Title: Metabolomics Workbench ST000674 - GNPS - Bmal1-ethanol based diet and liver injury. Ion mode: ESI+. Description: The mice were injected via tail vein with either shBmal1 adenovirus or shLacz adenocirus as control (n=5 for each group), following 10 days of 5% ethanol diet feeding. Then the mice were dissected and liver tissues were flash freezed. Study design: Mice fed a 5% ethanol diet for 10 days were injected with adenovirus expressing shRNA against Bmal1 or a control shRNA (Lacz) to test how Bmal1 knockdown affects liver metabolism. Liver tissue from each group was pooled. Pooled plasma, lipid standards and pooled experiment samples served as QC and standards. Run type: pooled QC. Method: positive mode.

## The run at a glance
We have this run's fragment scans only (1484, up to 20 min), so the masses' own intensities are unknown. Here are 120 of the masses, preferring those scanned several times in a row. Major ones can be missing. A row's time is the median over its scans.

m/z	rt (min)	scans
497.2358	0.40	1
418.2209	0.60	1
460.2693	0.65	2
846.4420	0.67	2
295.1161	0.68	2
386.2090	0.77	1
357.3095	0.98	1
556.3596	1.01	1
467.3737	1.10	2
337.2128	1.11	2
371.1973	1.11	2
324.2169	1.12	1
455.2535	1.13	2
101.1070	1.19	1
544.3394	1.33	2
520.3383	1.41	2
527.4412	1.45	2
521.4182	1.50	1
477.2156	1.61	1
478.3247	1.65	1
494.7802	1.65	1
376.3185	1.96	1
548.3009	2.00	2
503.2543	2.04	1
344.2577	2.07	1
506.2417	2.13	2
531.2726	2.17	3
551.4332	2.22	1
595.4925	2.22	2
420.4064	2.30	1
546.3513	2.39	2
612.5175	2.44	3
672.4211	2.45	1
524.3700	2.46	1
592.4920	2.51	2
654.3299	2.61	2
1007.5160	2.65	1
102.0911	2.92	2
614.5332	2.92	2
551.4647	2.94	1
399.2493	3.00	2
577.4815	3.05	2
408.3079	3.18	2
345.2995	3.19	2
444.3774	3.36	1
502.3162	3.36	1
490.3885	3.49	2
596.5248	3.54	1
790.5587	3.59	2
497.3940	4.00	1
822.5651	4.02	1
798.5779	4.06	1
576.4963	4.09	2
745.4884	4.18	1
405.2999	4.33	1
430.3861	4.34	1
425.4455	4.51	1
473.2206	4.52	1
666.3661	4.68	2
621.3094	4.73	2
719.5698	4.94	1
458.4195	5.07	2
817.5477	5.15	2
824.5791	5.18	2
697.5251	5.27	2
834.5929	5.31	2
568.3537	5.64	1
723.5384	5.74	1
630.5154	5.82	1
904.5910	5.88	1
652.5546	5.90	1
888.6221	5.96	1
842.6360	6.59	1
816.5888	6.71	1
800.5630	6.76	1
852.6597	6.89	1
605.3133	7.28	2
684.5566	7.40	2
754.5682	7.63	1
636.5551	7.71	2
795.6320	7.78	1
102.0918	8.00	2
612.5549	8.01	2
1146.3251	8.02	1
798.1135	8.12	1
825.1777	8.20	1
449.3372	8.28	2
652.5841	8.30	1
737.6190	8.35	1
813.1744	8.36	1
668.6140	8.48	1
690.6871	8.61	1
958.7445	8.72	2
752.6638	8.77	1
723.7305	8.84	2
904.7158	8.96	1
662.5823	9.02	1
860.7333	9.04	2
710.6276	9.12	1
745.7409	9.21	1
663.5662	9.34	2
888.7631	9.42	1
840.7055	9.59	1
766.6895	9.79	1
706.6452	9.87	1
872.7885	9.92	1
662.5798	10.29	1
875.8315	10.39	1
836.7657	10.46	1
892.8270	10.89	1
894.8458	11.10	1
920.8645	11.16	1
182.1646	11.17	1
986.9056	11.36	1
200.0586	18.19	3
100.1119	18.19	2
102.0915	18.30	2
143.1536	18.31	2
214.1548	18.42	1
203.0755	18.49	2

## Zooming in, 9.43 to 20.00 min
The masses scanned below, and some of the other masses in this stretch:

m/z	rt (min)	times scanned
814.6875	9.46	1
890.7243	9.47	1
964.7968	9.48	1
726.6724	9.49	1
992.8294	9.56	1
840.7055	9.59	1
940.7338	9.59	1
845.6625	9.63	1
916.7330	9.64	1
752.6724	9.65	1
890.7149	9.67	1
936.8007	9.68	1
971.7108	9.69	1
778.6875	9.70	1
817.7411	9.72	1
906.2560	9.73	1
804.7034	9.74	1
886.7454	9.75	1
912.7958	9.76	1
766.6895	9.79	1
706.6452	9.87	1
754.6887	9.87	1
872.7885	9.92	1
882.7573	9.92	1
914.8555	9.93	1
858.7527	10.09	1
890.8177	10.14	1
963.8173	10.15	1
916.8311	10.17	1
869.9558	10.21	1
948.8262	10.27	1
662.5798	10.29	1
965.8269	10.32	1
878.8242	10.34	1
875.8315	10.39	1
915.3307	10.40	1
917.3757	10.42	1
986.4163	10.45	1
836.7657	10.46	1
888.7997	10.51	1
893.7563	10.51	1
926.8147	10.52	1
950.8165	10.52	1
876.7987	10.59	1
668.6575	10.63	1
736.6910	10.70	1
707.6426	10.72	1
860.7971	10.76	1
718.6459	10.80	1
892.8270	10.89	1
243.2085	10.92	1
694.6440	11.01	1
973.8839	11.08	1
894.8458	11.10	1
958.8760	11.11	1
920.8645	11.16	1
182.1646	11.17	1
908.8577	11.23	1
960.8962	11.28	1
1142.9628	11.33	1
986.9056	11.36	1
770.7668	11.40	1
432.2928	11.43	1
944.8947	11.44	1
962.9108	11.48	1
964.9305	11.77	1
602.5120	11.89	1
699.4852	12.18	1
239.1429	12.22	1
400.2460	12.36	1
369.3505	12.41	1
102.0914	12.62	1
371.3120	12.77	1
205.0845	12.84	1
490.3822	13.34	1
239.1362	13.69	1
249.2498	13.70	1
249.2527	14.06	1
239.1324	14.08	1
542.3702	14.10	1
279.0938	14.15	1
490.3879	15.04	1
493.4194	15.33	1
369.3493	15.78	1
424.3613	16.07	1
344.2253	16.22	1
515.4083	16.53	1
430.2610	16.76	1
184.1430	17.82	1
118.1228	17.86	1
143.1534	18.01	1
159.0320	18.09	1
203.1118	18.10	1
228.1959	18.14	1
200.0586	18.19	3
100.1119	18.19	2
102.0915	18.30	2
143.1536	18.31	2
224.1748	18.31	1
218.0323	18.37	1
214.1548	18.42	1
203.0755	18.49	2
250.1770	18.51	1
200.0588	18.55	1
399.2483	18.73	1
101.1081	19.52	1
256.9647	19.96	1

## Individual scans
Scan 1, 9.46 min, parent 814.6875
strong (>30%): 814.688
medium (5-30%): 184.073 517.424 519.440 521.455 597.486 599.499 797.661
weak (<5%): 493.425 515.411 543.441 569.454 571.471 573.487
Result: Lipid: TG 48:5 (C51H88O6, [M+NH4]+). Sum composition; the individual chains are not resolved.
Peaks:
  493.425 = C31H57O4+
  515.411 = C33H55O4+
  517.424 = C33H57O4+
  519.440 = C33H59O4+
  521.455 = C33H61O4+
  543.441 = C35H59O4+
  569.454 = C37H61O4+
  571.471 = C37H63O4+
  573.487 = C37H65O4+
  597.486 = C39H65O4+
  797.661 = C51H89O6+ loss of NH3
  814.688 = C51H92NO6+ precursor

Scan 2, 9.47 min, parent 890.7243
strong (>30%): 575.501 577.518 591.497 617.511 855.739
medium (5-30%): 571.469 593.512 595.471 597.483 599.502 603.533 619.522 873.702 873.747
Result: Best ion formula, uncertain: C57H96NO6+.
Peaks:
  571.469 = C37H63O4+
  575.501 = C37H67O4+
  577.518 = C37H69O4+
  591.497 = C37H67O5+
  593.512 = C37H69O5+
  595.471 = C39H63O4+
  599.502 = C39H67O4+
  603.533 = C39H71O4+
  617.511 = C39H69O5+

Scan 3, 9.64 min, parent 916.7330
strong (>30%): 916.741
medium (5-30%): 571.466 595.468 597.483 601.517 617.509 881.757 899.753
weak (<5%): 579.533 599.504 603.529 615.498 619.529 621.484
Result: [M+NH4]+ of TG 56:10, C59H94O6 (rule-based lipid annotation). Only the total of carbons and double bonds is known.
Peaks:
  579.533 = C37H71O4+
  599.504 = C39H67O4+
  601.517 = C39H69O4+
  615.498 = C39H67O5+
  619.529 = C39H71O5+
  621.484 = C41H65O4+
  916.741 = C59H98NO6+ precursor

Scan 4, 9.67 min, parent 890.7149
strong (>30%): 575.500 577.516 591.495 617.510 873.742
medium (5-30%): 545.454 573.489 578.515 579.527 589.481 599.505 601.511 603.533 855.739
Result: Best ion formula, uncertain: C57H96NO6+.
Peaks:
  545.454 = C35H61O4+
  573.489 = C37H65O4+
  575.500 = C37H67O4+
  577.516 = C37H69O4+
  578.515 = C36H68NO4+
  589.481 = C37H65O5+
  591.495 = C37H67O5+
  599.505 = C39H67O4+
  603.533 = C39H71O4+

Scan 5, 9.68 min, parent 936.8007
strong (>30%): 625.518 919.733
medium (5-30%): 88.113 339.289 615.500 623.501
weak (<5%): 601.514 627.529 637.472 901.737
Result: [M+NH4]+ of TG 57:7, C60H102O6 (rule-based lipid annotation). Sum composition; the individual chains are not resolved.
Peaks:
  88.113 = C5H14N+
  339.289 = C21H39O3+
  615.500 = C39H67O5+
  623.501 = C41H67O4+
  625.518 = C41H69O4+

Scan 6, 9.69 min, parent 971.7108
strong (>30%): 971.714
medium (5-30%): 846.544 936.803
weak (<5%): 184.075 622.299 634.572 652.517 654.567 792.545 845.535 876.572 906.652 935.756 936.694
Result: Best ion formula, uncertain: C63H96NaO6+. This ion alone may not settle the call.

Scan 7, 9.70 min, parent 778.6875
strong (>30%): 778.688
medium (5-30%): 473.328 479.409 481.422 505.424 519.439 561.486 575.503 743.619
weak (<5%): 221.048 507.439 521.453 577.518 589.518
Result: [M+NH4]+ of TG 45:2, C48H88O6 (rule-based lipid annotation). Only the total of carbons and double bonds is known.
Peaks:
  479.409 = C30H55O4+
  481.422 = C30H57O4+
  505.424 = C32H57O4+
  507.439 = C32H59O4+
  519.439 = C33H59O4+
  521.453 = C33H61O4+
  561.486 = C36H65O4+
  575.503 = C37H67O4+
  577.518 = C37H69O4+
  589.518 = C38H69O4+ loss of C10H23NO2
  778.688 = C48H92NO6+ precursor

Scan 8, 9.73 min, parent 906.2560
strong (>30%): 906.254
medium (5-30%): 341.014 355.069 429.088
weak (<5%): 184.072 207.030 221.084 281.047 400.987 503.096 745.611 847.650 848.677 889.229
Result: Likely siloxane background ion. Estimated probability 0.95.

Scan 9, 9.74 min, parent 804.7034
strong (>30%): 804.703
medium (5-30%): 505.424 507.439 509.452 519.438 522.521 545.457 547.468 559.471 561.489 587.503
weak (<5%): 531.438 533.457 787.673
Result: The ion is C50H94NO6+. Estimated probability 0.98. Class: Glycerolipids.
Peaks:
  505.424 = C32H57O4+
  507.439 = C32H59O4+
  519.438 = C33H59O4+
  522.521 = C34H68NO2+
  531.438 = C34H59O4+
  533.457 = C34H61O4+
  545.457 = C35H61O4+
  559.471 = C36H63O4+
  561.489 = C36H65O4+
  587.503 = C38H67O4+
  804.703 = C50H94NO6+ precursor

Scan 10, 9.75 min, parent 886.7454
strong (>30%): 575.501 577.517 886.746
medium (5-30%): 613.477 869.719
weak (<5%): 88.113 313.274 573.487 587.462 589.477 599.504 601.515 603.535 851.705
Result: Best ion formula, uncertain: C55H100NO7+.
Peaks:
  575.501 = C37H67O4+
  577.517 = C37H69O4+
  599.504 = C39H67O4+
  869.719 = C55H97O7+ loss of NH3
  886.746 = C55H100NO7+ precursor

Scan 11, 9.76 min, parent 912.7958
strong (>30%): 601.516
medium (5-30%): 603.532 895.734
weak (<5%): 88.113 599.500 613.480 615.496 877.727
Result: C58H106NO6+; most likely C58H102O6 as [M+NH4]+. No structure assigned. Estimated probability 0.98.
Peaks:
  601.516 = C39H69O4+
  603.532 = C39H71O4+
  613.480 = C39H65O5+

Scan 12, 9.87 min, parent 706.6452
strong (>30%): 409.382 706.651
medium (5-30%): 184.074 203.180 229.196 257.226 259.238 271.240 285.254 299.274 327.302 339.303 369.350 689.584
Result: C48H84NO2+; most likely C48H80O2 as [M+NH4]+. No structure assigned. Estimated probability 0.80.
Peaks:
  203.180 = C15H23+
  229.196 = C17H25+
  257.226 = C19H29+
  299.274 = C22H35+
  339.303 = C25H39+
  369.350 = C27H45+
  409.382 = C30H49+
  706.651 = C48H84NO2+ precursor

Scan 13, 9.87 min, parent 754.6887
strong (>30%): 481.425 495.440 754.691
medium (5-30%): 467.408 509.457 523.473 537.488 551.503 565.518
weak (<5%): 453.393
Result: Level 3: TG 43:0 | C46H88O6 | [M+NH4]+.
Peaks:
  453.393 = C28H53O4+
  467.408 = C29H55O4+
  481.425 = C30H57O4+
  495.440 = C31H59O4+
  509.457 = C32H61O4+
  523.473 = C33H63O4+
  537.488 = C34H65O4+
  551.503 = C35H67O4+
  565.518 = C36H69O4+ loss of C10H23NO2
  754.691 = C46H92NO6+ precursor

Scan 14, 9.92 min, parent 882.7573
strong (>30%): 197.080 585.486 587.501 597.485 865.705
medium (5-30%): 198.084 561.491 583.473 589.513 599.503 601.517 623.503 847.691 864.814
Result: triacylglycerol; TG 53:6; C56H96O6; [M+NH4]+. Sum composition; the individual chains are not resolved.
Peaks:
  197.080 = C10H13O4+
  583.473 = C38H63O4+
  585.486 = C38H65O4+
  587.501 = C38H67O4+
  597.485 = C39H65O4+
  599.503 = C39H67O4+
  601.517 = C39H69O4+
  623.503 = C41H67O4+

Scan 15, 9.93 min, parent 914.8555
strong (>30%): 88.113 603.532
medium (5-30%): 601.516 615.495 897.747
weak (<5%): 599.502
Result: C59H112NO5+; most likely C59H108O5 as [M+NH4]+. No structure assigned. Estimated probability 0.89.
Peaks:
  601.516 = C39H69O4+
  603.532 = C39H71O4+

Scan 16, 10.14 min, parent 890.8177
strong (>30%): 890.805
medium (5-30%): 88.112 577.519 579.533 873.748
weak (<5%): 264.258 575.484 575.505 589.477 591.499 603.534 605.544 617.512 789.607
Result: The ion is C56H108NO6+. Estimated probability 0.98. Class: Glycerolipids.
Peaks:
  575.505 = C37H67O4+
  577.519 = C37H69O4+
  579.533 = C37H71O4+
  603.534 = C39H71O4+

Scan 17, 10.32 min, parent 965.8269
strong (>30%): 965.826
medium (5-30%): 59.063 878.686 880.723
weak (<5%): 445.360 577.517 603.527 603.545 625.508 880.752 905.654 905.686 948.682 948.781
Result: The ion is C61H109N2O6+. This ion alone may not settle the call. Estimated probability 0.97.
Peaks:
  603.545 = C38H71N2O3+
  625.508 = C40H67NO4+•
  880.723 = C55H96N2O6+•
  880.752 = C60H98NO3+
  965.826 = C61H109N2O6+ precursor

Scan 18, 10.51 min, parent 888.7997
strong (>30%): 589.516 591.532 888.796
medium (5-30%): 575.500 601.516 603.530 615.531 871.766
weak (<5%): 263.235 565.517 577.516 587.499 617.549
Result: Level 3: TG 53:3 | C56H102O6 | [M+NH4]+.
Peaks:
  575.500 = C37H67O4+
  577.516 = C37H69O4+
  589.516 = C38H69O4+
  591.532 = C38H71O4+
  601.516 = C39H69O4+
  615.531 = C40H71O4+
  888.796 = C56H106NO6+ precursor

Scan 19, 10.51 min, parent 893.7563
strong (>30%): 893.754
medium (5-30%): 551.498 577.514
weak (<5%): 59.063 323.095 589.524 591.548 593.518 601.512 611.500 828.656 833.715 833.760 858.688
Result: Comes out with scan 18, and together they fit one molecule, C56H102O6, as [M+NH4]+ there and [M+Na]+ here. The ion is then C56H102NaO6+.
Peaks:
  551.498 = C33H68NaO4+
  577.514 = C35H70NaO4+
  893.754 = C56H102NaO6+ precursor

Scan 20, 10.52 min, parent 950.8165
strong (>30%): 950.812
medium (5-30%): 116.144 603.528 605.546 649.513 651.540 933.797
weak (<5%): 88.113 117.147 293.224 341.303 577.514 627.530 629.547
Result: The ion is C61H108NO6+. This scan alone may not settle the call.

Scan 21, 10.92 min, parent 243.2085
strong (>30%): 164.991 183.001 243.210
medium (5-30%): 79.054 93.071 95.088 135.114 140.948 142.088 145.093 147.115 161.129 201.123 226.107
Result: Fragments with one fitting formula: 79.054 C6H7+.

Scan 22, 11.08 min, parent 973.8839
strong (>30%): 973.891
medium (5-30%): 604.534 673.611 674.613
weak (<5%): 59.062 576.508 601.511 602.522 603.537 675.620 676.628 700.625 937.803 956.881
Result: Best ion formula, uncertain: C61H117N2O6+. This ion alone may not settle the call. Estimated probability 0.74.
Peaks:
  601.511 = C34H69N2O6+
  603.537 = C39H71O4+
  675.620 = C39H83N2O6+
  700.625 = C45H82NO4+
  973.891 = C61H117N2O6+ precursor

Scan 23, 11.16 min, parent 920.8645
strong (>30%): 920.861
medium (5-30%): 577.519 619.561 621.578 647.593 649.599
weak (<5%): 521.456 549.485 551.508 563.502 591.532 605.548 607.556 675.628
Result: The ion is C58H114NO6+. Estimated probability 1.00.
Peaks:
  521.456 = C33H61O4+
  549.485 = C35H65O4+
  563.502 = C36H67O4+
  577.519 = C37H69O4+
  591.532 = C38H71O4+
  605.548 = C39H73O4+
  621.578 = C40H77O4+
  675.628 = C44H83O4+
  920.861 = C58H114NO6+ precursor

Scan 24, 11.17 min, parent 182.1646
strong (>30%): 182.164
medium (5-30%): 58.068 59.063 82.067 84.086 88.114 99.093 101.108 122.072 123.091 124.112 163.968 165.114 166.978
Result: Best ion formula, uncertain: C10H20N3+. The call may need more than this one scan.

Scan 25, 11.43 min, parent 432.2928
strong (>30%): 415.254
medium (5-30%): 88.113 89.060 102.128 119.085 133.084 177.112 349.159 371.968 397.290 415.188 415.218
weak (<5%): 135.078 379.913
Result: Fragments with one fitting formula: 119.085 C9H11+, 102.128 C6H16N+, 89.060 C4H9O2+.

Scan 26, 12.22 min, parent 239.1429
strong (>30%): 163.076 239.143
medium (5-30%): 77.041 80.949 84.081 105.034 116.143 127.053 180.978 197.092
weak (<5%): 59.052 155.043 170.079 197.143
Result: Fragments with one fitting formula: 116.143 C7H18N+.

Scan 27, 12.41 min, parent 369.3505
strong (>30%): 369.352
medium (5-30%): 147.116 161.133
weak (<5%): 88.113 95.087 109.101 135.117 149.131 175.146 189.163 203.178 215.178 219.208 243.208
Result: Fragments with one fitting formula: 161.133 C12H17+, 135.117 C10H15+, 109.101 C8H13+.

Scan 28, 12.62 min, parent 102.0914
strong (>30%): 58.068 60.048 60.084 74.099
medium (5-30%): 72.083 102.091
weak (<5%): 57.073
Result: Best ion formula, uncertain: C5H12NO+.

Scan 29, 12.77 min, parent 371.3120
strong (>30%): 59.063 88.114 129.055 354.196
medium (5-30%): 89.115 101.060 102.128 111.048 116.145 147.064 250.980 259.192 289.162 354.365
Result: Fragments with one fitting formula: 102.128 C6H16N+, 101.060 C5H9O2+.

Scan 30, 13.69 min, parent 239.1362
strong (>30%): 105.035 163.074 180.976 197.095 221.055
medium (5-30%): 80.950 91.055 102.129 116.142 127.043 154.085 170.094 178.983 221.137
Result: Unassigned.

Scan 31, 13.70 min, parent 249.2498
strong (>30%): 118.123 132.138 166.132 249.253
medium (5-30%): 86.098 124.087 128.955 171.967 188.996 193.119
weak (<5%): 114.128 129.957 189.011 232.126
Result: Unassigned.

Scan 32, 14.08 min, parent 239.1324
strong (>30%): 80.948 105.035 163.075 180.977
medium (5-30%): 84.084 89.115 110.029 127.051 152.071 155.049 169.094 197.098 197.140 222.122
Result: Not annotated.

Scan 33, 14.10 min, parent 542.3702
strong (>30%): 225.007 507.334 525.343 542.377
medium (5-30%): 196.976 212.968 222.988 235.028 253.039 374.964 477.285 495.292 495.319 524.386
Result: Neutral losses: NH3 to 525.343, H2O + NH3 to 507.334.

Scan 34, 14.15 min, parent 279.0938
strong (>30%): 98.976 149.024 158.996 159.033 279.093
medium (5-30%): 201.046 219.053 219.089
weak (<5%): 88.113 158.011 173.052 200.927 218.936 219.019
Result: The ion is C18H16OP+. Some main peaks are unassigned, so the spectrum may be mixed.

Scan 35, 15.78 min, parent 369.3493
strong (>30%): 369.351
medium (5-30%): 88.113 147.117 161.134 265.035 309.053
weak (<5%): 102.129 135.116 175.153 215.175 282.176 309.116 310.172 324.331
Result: Best ion formula, uncertain: C27H45+. The call may need more than this one scan.

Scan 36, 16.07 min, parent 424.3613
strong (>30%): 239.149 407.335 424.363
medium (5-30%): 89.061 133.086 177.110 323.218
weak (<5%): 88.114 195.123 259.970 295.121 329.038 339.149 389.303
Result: Neutral losses: NH3 to 407.335. Fragments with one fitting formula: 133.086 C6H13O3+.

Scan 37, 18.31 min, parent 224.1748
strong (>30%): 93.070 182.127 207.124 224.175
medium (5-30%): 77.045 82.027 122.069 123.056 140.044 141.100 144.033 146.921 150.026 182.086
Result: Fragments with one fitting formula: 93.070 C7H9+.

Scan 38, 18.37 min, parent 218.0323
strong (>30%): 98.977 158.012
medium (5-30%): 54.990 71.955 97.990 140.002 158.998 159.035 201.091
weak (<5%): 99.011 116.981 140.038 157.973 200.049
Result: Probably not a sample metabolite as such: calcium adduct ion, CaC6H12NO5+. Estimated probability 0.62.

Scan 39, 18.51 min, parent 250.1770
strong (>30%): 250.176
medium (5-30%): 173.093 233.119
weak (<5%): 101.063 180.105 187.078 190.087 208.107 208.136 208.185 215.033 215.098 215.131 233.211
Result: Best ion formula, uncertain: C13H25NNaO2+. This ion alone may not settle the call.

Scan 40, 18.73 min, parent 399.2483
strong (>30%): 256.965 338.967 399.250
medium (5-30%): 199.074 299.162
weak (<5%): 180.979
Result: Best ion formula, uncertain: C18H40O7P+. Some main peaks are unassigned, so the spectrum may be mixed.

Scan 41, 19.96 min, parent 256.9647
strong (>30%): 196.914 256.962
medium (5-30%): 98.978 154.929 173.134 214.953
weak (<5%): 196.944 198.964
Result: Likely inorganic or metal-containing ion. Estimated probability 0.80.

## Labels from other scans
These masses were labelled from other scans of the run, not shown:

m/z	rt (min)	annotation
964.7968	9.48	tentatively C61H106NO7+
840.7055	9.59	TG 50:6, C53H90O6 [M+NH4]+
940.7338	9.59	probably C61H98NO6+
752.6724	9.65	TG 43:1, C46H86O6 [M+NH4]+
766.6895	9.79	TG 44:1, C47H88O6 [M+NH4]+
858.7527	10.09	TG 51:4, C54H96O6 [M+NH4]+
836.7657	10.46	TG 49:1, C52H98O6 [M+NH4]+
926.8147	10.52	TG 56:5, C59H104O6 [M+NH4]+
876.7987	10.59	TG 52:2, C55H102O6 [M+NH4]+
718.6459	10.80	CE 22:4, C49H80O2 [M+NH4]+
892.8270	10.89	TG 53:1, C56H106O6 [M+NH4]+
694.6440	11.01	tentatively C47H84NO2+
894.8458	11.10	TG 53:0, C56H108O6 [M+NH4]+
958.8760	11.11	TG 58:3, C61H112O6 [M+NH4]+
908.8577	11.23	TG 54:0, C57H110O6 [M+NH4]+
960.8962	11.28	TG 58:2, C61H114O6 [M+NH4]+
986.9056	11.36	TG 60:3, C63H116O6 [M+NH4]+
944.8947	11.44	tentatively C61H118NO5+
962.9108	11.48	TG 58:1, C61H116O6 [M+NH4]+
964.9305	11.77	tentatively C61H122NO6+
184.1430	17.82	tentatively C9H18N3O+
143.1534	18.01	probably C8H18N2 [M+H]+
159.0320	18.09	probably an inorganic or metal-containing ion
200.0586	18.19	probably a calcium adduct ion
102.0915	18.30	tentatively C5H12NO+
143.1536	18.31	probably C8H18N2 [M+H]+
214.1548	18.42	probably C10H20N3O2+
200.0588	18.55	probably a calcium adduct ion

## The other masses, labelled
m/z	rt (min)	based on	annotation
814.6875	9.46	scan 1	TG 48:5, C51H88O6 [M+NH4]+
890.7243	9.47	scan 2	tentatively C57H96NO6+
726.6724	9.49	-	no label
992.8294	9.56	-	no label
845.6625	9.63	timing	probably [M+Na]+ of the molecule that gives 840.7055 (TG 50:6)
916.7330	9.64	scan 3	TG 56:10, C59H94O6 [M+NH4]+
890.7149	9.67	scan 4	tentatively C57H96NO6+
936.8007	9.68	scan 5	TG 57:7, C60H102O6 [M+NH4]+
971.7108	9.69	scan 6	tentatively C63H96NaO6+
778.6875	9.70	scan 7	TG 45:2, C48H88O6 [M+NH4]+
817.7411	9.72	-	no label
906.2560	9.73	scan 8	probably a siloxane background ion
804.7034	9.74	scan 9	C50H94NO6+
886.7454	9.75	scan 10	tentatively C55H100NO7+
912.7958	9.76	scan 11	probably C58H102O6 [M+NH4]+
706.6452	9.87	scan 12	probably C48H80O2 [M+NH4]+
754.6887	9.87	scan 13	TG 43:0, C46H88O6 [M+NH4]+
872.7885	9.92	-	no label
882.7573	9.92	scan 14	TG 53:6, C56H96O6 [M+NH4]+
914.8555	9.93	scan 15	probably C59H108O5 [M+NH4]+
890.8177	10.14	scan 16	C56H108NO6+
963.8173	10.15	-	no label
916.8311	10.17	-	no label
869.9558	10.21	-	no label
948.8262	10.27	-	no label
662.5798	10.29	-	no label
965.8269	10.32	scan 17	probably C61H109N2O6+
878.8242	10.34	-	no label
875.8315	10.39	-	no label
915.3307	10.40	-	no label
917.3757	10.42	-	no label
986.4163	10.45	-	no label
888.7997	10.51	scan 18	TG 53:3, C56H102O6 [M+NH4]+
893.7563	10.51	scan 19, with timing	probably [M+Na]+ of the molecule that gives 888.7997 (TG 53:3)
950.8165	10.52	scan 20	probably C61H108NO6+
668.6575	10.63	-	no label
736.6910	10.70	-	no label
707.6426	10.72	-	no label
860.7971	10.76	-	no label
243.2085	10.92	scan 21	no label
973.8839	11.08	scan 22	tentatively C61H117N2O6+
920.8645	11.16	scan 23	C58H114NO6+
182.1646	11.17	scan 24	tentatively C10H20N3+
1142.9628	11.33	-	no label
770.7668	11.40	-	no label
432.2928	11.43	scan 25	no label
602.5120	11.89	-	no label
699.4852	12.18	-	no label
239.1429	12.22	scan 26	no label
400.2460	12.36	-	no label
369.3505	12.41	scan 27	no label
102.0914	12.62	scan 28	tentatively C5H12NO+
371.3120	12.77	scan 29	no label
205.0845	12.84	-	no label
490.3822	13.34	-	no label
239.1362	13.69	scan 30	no label
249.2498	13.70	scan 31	no label
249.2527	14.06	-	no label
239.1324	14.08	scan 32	no label
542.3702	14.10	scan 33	no label
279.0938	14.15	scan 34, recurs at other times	probably C18H16OP+ (the spectrum may be mixed) (perhaps background, or a peak's tail)
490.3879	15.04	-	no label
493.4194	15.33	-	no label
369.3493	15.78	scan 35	tentatively C27H45+
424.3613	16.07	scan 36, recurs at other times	no label (perhaps background, or a peak's tail)
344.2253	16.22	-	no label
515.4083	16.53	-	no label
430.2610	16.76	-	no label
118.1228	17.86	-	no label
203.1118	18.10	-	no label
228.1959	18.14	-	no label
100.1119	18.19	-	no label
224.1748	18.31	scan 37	no label
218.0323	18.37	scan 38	probably a calcium adduct ion
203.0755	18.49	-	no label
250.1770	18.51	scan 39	tentatively C13H25NNaO2+
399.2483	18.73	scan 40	tentatively C18H40O7P+ (the spectrum may be mixed)
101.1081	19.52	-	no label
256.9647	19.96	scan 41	probably an inorganic or metal-containing ion

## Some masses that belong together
- At 9.59 min, 2 masses probably come from one molecule, TG 50:6 (C53H90O6): 840.7055 [M+NH4]+ and 845.6625 [M+Na]+.
- At 10.51 min, 2 masses probably come from one molecule, TG 53:3 (C56H102O6): 888.7997 [M+NH4]+ and 893.7563 [M+Na]+.